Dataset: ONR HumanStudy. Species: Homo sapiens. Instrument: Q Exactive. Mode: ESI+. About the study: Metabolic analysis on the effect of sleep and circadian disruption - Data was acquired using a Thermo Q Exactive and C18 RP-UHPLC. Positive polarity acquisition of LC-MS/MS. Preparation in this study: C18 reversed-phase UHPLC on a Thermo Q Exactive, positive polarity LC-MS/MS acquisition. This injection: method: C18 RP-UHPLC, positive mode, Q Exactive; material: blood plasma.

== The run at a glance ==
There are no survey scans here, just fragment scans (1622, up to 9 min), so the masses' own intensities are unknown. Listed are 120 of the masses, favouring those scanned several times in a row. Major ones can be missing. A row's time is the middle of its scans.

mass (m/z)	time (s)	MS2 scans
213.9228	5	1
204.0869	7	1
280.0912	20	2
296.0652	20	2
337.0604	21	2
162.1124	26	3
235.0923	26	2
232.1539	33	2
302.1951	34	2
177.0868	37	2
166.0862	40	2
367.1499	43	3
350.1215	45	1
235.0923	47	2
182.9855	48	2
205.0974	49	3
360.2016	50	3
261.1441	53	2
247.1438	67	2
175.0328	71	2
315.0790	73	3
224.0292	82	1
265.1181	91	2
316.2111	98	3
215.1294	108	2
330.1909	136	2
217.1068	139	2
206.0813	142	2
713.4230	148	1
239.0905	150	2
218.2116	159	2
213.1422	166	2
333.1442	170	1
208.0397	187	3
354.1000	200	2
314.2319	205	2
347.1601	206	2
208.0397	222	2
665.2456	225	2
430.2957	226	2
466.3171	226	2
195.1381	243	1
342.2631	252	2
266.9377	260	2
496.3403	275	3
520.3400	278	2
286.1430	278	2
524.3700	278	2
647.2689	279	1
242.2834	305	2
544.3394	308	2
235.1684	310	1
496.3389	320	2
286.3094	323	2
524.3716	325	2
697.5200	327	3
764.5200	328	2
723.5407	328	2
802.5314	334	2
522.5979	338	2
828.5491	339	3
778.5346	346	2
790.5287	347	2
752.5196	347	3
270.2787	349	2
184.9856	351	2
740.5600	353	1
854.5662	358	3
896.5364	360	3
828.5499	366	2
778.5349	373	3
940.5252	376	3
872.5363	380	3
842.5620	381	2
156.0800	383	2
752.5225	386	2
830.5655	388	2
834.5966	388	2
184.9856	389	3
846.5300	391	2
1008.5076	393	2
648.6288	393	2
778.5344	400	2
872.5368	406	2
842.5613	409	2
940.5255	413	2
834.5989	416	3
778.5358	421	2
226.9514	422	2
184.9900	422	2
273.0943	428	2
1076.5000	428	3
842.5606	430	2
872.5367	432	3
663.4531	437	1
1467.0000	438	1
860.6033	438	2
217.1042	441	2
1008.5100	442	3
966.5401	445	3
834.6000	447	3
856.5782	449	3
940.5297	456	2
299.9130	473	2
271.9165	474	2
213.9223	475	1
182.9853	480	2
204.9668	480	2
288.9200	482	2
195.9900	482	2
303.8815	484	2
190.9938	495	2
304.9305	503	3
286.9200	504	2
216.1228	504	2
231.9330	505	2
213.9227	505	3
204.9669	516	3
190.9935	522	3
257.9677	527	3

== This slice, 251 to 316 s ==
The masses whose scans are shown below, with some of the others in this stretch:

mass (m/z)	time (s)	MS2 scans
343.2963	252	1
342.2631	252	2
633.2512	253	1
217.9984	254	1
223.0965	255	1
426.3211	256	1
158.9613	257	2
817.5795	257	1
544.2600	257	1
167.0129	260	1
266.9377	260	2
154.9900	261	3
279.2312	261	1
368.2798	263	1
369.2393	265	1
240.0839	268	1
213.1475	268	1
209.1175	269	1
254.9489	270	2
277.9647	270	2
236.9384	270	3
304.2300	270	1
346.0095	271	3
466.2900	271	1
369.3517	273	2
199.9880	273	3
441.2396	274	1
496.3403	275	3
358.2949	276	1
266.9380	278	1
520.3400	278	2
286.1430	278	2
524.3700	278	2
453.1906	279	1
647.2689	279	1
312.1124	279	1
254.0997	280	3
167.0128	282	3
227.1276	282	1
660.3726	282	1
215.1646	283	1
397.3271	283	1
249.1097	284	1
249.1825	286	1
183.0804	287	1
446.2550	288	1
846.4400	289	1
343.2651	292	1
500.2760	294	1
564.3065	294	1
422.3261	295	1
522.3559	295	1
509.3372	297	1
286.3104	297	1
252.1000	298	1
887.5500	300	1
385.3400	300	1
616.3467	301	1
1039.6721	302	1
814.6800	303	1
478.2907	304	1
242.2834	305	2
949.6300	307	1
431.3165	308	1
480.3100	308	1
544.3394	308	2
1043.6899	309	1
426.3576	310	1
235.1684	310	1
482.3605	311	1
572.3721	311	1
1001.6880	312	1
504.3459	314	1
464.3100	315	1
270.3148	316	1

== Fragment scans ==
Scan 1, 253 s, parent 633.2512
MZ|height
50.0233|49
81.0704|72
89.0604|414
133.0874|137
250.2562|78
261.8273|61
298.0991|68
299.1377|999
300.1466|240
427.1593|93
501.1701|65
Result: By mass alone: 89.0604 C4H9O2+, 81.0704 C6H9+. Often a marker: 89.0604 (polyethylene glycol unit); isomers are possible. Formula: undetermined. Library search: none.

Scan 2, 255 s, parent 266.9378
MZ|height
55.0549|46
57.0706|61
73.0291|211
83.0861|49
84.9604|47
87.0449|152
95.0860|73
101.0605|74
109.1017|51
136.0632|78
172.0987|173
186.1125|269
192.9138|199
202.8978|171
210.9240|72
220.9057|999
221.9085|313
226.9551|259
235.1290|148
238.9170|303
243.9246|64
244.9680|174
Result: Reads as inorganic or metal-containing ion. (p = 0.80)

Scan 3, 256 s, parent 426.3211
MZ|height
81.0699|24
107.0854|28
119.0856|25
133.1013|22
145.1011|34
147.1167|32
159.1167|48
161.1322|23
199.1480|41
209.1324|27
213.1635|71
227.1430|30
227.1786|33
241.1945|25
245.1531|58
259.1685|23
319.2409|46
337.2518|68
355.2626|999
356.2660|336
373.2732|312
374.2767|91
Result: Level 2: cholic acid | C24H40O5 | [M+NH4]+ | CC(CCC(=O)O)C1CCC2C3C(O)CC4CC(O)CCC4(C)C3CC(O)C12C.
Annotated peaks:
81.0699 C6H9+
107.0854 C8H11+
119.0856 C9H11+
133.1013 C10H13+
145.1011 C11H13+
147.1167 C11H15+
159.1167 C12H15+
161.1322 C12H17+
199.1480 C15H19+
209.1324 C16H17+
213.1635 C16H21+
227.1430 C16H19O+
227.1786 C17H23+
337.2518 C24H33O+
355.2626 C24H35O2+
373.2732 C24H37O3+ loss of 2 H2O + NH3

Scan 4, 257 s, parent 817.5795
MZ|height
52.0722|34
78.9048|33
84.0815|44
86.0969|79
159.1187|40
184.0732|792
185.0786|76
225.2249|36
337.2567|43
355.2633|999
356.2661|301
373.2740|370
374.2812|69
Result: Appears at about the same time as scan 3, and together they fit one molecule, C24H40O5, as [M+NH4]+ there and [2M+H]+ here. C24H40O5, [2M+H]+: cholic acid or an isomer (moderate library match). O=C(O)CCC(C)C1CCC2C3C(O)CC4CC(O)CCC4(C)C3CC(O)C12C Alternative with the same formula: Cygnocholic acid (CC(CCC(=O)O)C1CC(O)C2C3C(O)CC4CC(O)CCC4(C)C3CCC12C).
Annotated peaks:
337.2567 C17H37O6+
355.2633 C24H35O2+
373.2740 C24H37O3+

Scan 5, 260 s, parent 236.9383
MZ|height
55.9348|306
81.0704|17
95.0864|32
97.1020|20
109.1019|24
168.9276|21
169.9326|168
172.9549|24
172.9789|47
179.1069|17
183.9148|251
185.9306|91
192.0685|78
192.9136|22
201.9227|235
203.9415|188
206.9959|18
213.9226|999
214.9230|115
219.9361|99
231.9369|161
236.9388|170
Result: Reads as inorganic or metal-containing ion. (p = 0.80)

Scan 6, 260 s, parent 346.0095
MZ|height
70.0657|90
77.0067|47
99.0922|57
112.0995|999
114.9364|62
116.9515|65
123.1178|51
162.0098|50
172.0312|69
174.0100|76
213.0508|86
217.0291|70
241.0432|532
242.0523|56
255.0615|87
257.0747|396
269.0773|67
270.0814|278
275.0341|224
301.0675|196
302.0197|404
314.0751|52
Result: Reads as iron adduct ion (FeC10H14N2O8+). This scan alone may not settle the call. (p = 0.70)

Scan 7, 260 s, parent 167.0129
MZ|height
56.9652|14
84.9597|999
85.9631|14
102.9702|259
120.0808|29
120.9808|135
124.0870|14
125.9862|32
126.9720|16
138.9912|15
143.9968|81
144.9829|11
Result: Reads as inorganic or metal-containing ion. (p = 0.80)

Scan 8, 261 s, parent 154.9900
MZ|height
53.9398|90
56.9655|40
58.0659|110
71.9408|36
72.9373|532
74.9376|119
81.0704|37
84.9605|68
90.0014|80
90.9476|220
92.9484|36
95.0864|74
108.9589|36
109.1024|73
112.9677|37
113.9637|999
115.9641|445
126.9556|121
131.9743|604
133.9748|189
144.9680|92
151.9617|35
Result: Reads as inorganic or metal-containing ion. (p = 0.80)

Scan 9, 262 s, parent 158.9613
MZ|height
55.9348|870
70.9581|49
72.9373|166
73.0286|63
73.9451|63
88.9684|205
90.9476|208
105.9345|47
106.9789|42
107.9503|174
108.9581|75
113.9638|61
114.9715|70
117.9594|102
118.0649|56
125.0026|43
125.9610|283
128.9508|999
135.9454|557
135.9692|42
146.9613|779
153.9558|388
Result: Reads as salt cluster ion. (p = 0.80)

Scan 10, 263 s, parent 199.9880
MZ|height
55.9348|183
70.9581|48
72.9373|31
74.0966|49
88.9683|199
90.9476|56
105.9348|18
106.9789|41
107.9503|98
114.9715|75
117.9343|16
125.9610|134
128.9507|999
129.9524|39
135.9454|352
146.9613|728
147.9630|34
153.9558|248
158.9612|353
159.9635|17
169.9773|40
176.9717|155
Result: Reads as inorganic or metal-containing ion. (p = 0.80)

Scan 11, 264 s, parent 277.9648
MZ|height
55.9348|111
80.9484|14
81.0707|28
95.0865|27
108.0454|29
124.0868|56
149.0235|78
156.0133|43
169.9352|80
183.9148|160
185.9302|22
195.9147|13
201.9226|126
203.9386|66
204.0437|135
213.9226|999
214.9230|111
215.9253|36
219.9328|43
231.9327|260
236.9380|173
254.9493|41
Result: Reads as inorganic or metal-containing ion. (p = 0.80)

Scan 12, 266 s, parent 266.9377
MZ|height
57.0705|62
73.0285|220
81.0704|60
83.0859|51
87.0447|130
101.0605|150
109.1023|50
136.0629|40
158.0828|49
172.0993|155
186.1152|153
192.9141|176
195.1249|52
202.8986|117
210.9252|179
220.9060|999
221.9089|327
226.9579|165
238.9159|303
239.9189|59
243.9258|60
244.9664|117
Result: Reads as inorganic or metal-containing ion. (p = 0.80)

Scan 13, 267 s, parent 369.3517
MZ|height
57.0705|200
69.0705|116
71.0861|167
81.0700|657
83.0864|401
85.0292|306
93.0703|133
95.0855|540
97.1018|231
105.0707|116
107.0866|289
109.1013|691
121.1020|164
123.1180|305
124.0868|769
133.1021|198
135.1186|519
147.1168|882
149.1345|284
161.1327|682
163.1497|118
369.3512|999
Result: By mass alone: 161.1327 C12H17+, 147.1168 C11H15+, 133.1021 C10H13+, 121.1020 C9H13+, 109.1013 C8H13+, 105.0707 C8H9+, 97.1018 C7H13+, 95.0855 C7H11+, 93.0703 C7H9+, 85.0292 C4H5O2+, 83.0864 C6H11+, 81.0700 C6H9+, 71.0861 C5H11+, 69.0705 C5H9+, 57.0705 C4H9+. Formula: undetermined. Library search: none.

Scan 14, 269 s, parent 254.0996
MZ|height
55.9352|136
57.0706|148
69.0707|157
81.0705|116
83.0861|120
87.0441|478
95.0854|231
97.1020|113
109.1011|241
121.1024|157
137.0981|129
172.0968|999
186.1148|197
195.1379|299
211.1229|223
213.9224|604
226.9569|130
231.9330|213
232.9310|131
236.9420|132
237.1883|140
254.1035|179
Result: Tentatively 2-[acetyl(2-acetyloxyethyl)amino]ethyl acetate, CC(=O)OCCN(CCOC(C)=O)C(C)=O (C10H17NO5, [M+Na]+). (p = 0.65). Likely class: Carboxylic acids and derivatives.
Possible structures for C10H17NO5 [M+Na]+ (probability):
2-[acetyl(2-acetyloxyethyl)amino]ethyl acetate, CC(=O)OCCN(CCOC(C)=O)C(C)=O, p=0.65
other, p=0.35
Annotated peaks:
57.0706 C4H9+
69.0707 C5H9+
81.0705 C6H9+
83.0861 C6H11+
87.0441 C4H7O2+
95.0854 C7H11+
97.1020 C7H13+
109.1011 C8H13+
172.0968 C8H14NO3+ loss of C2H3NaO2

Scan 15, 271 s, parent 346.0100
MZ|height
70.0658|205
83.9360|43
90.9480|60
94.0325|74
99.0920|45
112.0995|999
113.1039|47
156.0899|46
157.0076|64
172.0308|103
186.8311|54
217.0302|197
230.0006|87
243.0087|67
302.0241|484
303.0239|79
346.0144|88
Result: Reads as iron adduct ion (FeC10H14N2O8+). This scan alone may not settle the call. (p = 0.68)

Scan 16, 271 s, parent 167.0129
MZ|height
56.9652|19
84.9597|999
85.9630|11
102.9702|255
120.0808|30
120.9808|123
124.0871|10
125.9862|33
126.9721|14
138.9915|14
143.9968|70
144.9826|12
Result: Reads as inorganic or metal-containing ion. (p = 0.80)

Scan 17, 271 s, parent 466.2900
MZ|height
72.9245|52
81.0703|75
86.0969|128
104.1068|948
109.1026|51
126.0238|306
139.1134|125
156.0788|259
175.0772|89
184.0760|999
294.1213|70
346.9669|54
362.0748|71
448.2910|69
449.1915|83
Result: Tentatively the lipid LPC 14:1 (C22H44NO7P, [M+H]+). (p = 0.59).
Annotated peaks:
81.0703 C6H9+
86.0969 C5H12N+
104.1068 C5H14NO+
156.0788 C4H15NO3P+
184.0760 C12H10NO+

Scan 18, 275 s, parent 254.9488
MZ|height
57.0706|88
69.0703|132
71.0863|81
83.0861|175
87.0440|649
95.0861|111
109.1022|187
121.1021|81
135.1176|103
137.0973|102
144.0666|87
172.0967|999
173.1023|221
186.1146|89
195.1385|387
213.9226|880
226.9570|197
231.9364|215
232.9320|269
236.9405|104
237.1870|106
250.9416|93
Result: Reads as inorganic or metal-containing ion. This scan alone may not settle the call. (p = 0.78)

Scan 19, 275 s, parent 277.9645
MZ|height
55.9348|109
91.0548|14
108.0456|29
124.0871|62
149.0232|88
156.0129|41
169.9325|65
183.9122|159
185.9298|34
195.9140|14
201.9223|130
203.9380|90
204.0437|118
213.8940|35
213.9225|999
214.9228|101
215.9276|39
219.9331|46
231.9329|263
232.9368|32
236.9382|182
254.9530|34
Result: Reads as inorganic or metal-containing ion. (p = 0.80)

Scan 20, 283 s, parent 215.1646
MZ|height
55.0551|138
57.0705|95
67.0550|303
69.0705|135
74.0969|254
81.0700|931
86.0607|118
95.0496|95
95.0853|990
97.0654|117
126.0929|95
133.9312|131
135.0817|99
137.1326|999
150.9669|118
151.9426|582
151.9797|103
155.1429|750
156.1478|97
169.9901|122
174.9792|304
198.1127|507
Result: Ion C12H23O3+, likely [M+H]+ of C12H22O3; structure open. (p = 0.92).
Possible structures for C12H22O3 [M+H]+ (probability):
CCCCCCC1CC(OC(C)=O)CO1, p=0.40
9-oxodecyl acetate, CC(=O)CCCCCCCCOC(C)=O, p=0.04
other, p=0.56
Annotated peaks:
55.0551 C4H7+
57.0705 C4H9+
67.0550 C5H7+
69.0705 C5H9+
81.0700 C6H9+
95.0496 C6H7O+
95.0853 C7H11+
97.0654 C6H9O+
137.1326 C10H17+ loss of C2H6O3
155.1429 C10H19O+ loss of C2H4O2

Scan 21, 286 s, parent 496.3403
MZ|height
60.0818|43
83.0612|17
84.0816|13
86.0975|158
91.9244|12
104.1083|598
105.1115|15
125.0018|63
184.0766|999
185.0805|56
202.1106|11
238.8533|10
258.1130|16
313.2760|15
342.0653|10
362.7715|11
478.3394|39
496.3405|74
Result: Lipid LPC 16:0 (C24H51NO7P, [M]+), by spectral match.
Annotated peaks:
60.0818 C3H10N+
184.0766 C12H10NO+
496.3405 C24H51NO7P+ (precursor)

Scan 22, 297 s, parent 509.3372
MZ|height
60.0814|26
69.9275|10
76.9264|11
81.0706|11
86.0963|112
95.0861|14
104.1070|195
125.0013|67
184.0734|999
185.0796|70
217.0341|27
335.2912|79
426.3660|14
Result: Composition C24H50N2O7P+; not identified further. (p = 0.95).
Possible structures for C24H49N2O7P [M+H]+ (probability):
CCCCCCCCCCCCCCCC(=O)NC(COP(=O)([O-])OCC[N+](C)(C)C)C(=O)O, p=0.14
other, p=0.86
Annotated peaks:
86.0963 C5H12N+
104.1070 C5H14NO+
184.0734 C5H15NO4P+
335.2912 C17H39N2O4+

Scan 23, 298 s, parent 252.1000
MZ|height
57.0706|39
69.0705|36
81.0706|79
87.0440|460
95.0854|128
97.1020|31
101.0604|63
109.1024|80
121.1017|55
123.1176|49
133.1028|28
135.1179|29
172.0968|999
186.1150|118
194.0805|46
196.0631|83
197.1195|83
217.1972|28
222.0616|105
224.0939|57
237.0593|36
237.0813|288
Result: By mass alone: 121.1017 C9H13+, 101.0604 C5H9O2+, 95.0854 C7H11+, 87.0440 C4H7O2+, 81.0706 C6H9+. Formula: undetermined. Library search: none.

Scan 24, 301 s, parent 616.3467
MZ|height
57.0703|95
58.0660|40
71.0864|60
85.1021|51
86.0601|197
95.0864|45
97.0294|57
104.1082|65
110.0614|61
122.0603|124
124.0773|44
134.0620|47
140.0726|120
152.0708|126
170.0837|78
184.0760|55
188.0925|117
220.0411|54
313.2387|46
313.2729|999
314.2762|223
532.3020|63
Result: Ion C27H55NO12P+, likely [M+H]+ of C27H54NO12P; structure open. (p = 0.97).
Annotated peaks:
57.0703 C4H9+
58.0660 C3H8N+
71.0864 C5H11+
85.1021 C6H13+
86.0601 C4H8NO+
95.0864 C7H11+
122.0603 C7H8NO+
152.0708 C8H10NO2+
184.0760 C12H10NO+
188.0925 C8H14NO4+
313.2387 C18H33O4+
313.2729 C19H37O3+
532.3020 C26H47NO8P+

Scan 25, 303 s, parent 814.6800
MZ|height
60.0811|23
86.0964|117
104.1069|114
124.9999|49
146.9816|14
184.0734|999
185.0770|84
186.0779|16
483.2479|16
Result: By mass alone: 104.1069 C5H14NO+, 86.0964 C5H12N+. Formula: undetermined. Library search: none.

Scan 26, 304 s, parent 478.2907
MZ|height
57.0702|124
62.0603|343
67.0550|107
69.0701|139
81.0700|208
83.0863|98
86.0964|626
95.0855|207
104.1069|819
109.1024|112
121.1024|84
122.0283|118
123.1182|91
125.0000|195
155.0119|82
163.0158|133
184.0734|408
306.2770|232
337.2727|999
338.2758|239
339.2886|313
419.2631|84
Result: Composition C23H45NO7P+; not identified further. (p = 1.00). Likely class: Glycerophospholipids.
Annotated peaks:
57.0702 C4H9+
62.0603 C2H8NO+
67.0550 C5H7+
69.0701 C5H9+
81.0700 C6H9+
83.0863 C6H11+
86.0964 C5H12N+
95.0855 C7H11+
104.1069 C5H14NO+
125.0000 C2H6O4P+
163.0158 C5H8O4P+
184.0734 C5H15NO4P+
337.2727 C21H37O3+
339.2886 C21H39O3+

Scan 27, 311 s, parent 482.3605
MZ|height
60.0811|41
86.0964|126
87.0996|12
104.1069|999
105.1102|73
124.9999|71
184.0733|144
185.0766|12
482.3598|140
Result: Lipid LPC O-16:0 (C24H52NO6P, [M+H]+), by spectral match.
Annotated peaks:
60.0811 C3H10N+
86.0964 C5H12N+
104.1069 C5H14NO+
124.9999 C2H6O4P+
184.0733 C5H15NO4P+
482.3598 C24H53NO6P+ (precursor)

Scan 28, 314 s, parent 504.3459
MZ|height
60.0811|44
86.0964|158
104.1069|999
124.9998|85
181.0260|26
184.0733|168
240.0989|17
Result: Comes out with scan 27, and the two masses fit one molecule, C24H52NO6P, as [M+H]+ there and [M+Na]+ here. Going by this scan only: Ion C26H51NO6P+, likely [M+H]+ of C26H50NO6P; structure open. (p = 0.93).
Annotated peaks:
60.0811 C3H10N+
86.0964 C5H12N+
104.1069 C5H14NO+
124.9998 C2H6O4P+
184.0733 C5H15NO4P+

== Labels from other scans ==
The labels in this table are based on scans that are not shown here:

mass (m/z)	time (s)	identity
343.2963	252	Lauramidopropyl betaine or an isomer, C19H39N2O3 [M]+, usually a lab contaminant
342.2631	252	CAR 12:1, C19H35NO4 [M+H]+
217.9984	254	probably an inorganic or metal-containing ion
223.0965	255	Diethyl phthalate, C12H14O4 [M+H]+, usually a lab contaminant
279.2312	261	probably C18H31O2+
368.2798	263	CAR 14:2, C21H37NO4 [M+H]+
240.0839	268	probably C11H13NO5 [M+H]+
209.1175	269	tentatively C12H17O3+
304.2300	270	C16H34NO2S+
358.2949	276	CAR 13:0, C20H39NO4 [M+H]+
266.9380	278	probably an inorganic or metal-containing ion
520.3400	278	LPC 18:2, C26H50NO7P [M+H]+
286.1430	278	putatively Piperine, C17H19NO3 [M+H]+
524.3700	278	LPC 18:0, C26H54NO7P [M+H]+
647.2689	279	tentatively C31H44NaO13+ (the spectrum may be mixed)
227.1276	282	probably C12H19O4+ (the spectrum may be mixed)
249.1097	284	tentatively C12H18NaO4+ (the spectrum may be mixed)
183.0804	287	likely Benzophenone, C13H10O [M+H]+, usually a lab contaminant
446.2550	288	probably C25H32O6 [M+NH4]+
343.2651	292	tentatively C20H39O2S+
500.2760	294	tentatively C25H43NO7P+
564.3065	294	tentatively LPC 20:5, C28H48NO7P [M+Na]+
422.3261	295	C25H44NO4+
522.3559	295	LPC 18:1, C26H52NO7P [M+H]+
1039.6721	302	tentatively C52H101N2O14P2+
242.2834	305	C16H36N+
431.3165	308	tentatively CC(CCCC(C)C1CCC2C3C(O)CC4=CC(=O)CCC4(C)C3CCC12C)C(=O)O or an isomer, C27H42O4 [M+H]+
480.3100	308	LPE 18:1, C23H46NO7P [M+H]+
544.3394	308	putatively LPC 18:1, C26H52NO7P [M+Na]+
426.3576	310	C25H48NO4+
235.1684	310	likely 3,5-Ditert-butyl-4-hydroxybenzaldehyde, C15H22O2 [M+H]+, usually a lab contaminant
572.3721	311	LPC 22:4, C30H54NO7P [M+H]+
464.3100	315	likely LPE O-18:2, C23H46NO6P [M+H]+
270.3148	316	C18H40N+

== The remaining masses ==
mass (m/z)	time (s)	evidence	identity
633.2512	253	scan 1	no label
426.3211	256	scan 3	putatively cholic acid, C24H40O5 [M+NH4]+
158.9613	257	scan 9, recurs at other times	probably a salt cluster ion (perhaps background, or a peak's tail)
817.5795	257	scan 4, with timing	probably [2M+H]+ of the molecule that gives 426.3211 (putatively cholic acid)
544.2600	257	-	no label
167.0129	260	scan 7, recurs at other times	probably an inorganic or metal-containing ion (perhaps background, or a peak's tail)
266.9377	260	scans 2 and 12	probably an inorganic or metal-containing ion
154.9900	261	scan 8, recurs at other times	probably an inorganic or metal-containing ion (perhaps background, or a peak's tail)
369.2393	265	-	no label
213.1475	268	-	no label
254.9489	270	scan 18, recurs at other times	probably an inorganic or metal-containing ion (perhaps background, or a peak's tail)
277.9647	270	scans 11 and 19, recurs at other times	probably an inorganic or metal-containing ion (perhaps background, or a peak's tail)
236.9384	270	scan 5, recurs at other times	probably an inorganic or metal-containing ion (perhaps background, or a peak's tail)
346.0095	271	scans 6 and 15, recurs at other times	probably an iron adduct ion (perhaps background, or a peak's tail)
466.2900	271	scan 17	tentatively LPC 14:1, C22H44NO7P [M+H]+
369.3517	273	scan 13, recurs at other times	no label (perhaps background, or a peak's tail)
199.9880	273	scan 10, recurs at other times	probably an inorganic or metal-containing ion (perhaps background, or a peak's tail)
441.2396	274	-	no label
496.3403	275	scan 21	putatively LPC 16:0, C24H51NO7P [M]+
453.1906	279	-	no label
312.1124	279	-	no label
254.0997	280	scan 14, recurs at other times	tentatively 2-[acetyl(2-acetyloxyethyl)amino]ethyl acetate, C10H17NO5 [M+Na]+, usually a lab contaminant (perhaps background, or a peak's tail)
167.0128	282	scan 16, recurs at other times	probably an inorganic or metal-containing ion (perhaps background, or a peak's tail)
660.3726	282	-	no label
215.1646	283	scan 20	probably C12H22O3 [M+H]+
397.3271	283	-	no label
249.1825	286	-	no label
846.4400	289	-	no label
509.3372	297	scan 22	C24H50N2O7P+
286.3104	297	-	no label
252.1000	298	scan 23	no label
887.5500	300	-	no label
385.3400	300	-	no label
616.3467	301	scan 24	probably C27H54NO12P [M+H]+
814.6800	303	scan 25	no label
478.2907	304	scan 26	C23H45NO7P+
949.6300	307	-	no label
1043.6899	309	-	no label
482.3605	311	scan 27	putatively LPC O-16:0, C24H52NO6P [M+H]+
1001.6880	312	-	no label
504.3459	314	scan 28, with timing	probably C26H50NO6P [M+H]+, though it may just be [M+Na]+ of the molecule that gives 482.3605 (putatively LPC O-16:0)

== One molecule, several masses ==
- At 256 s, 2 masses probably come from one molecule, putatively cholic acid (C24H40O5): 426.3211 [M+NH4]+ and 817.5795 [2M+H]+.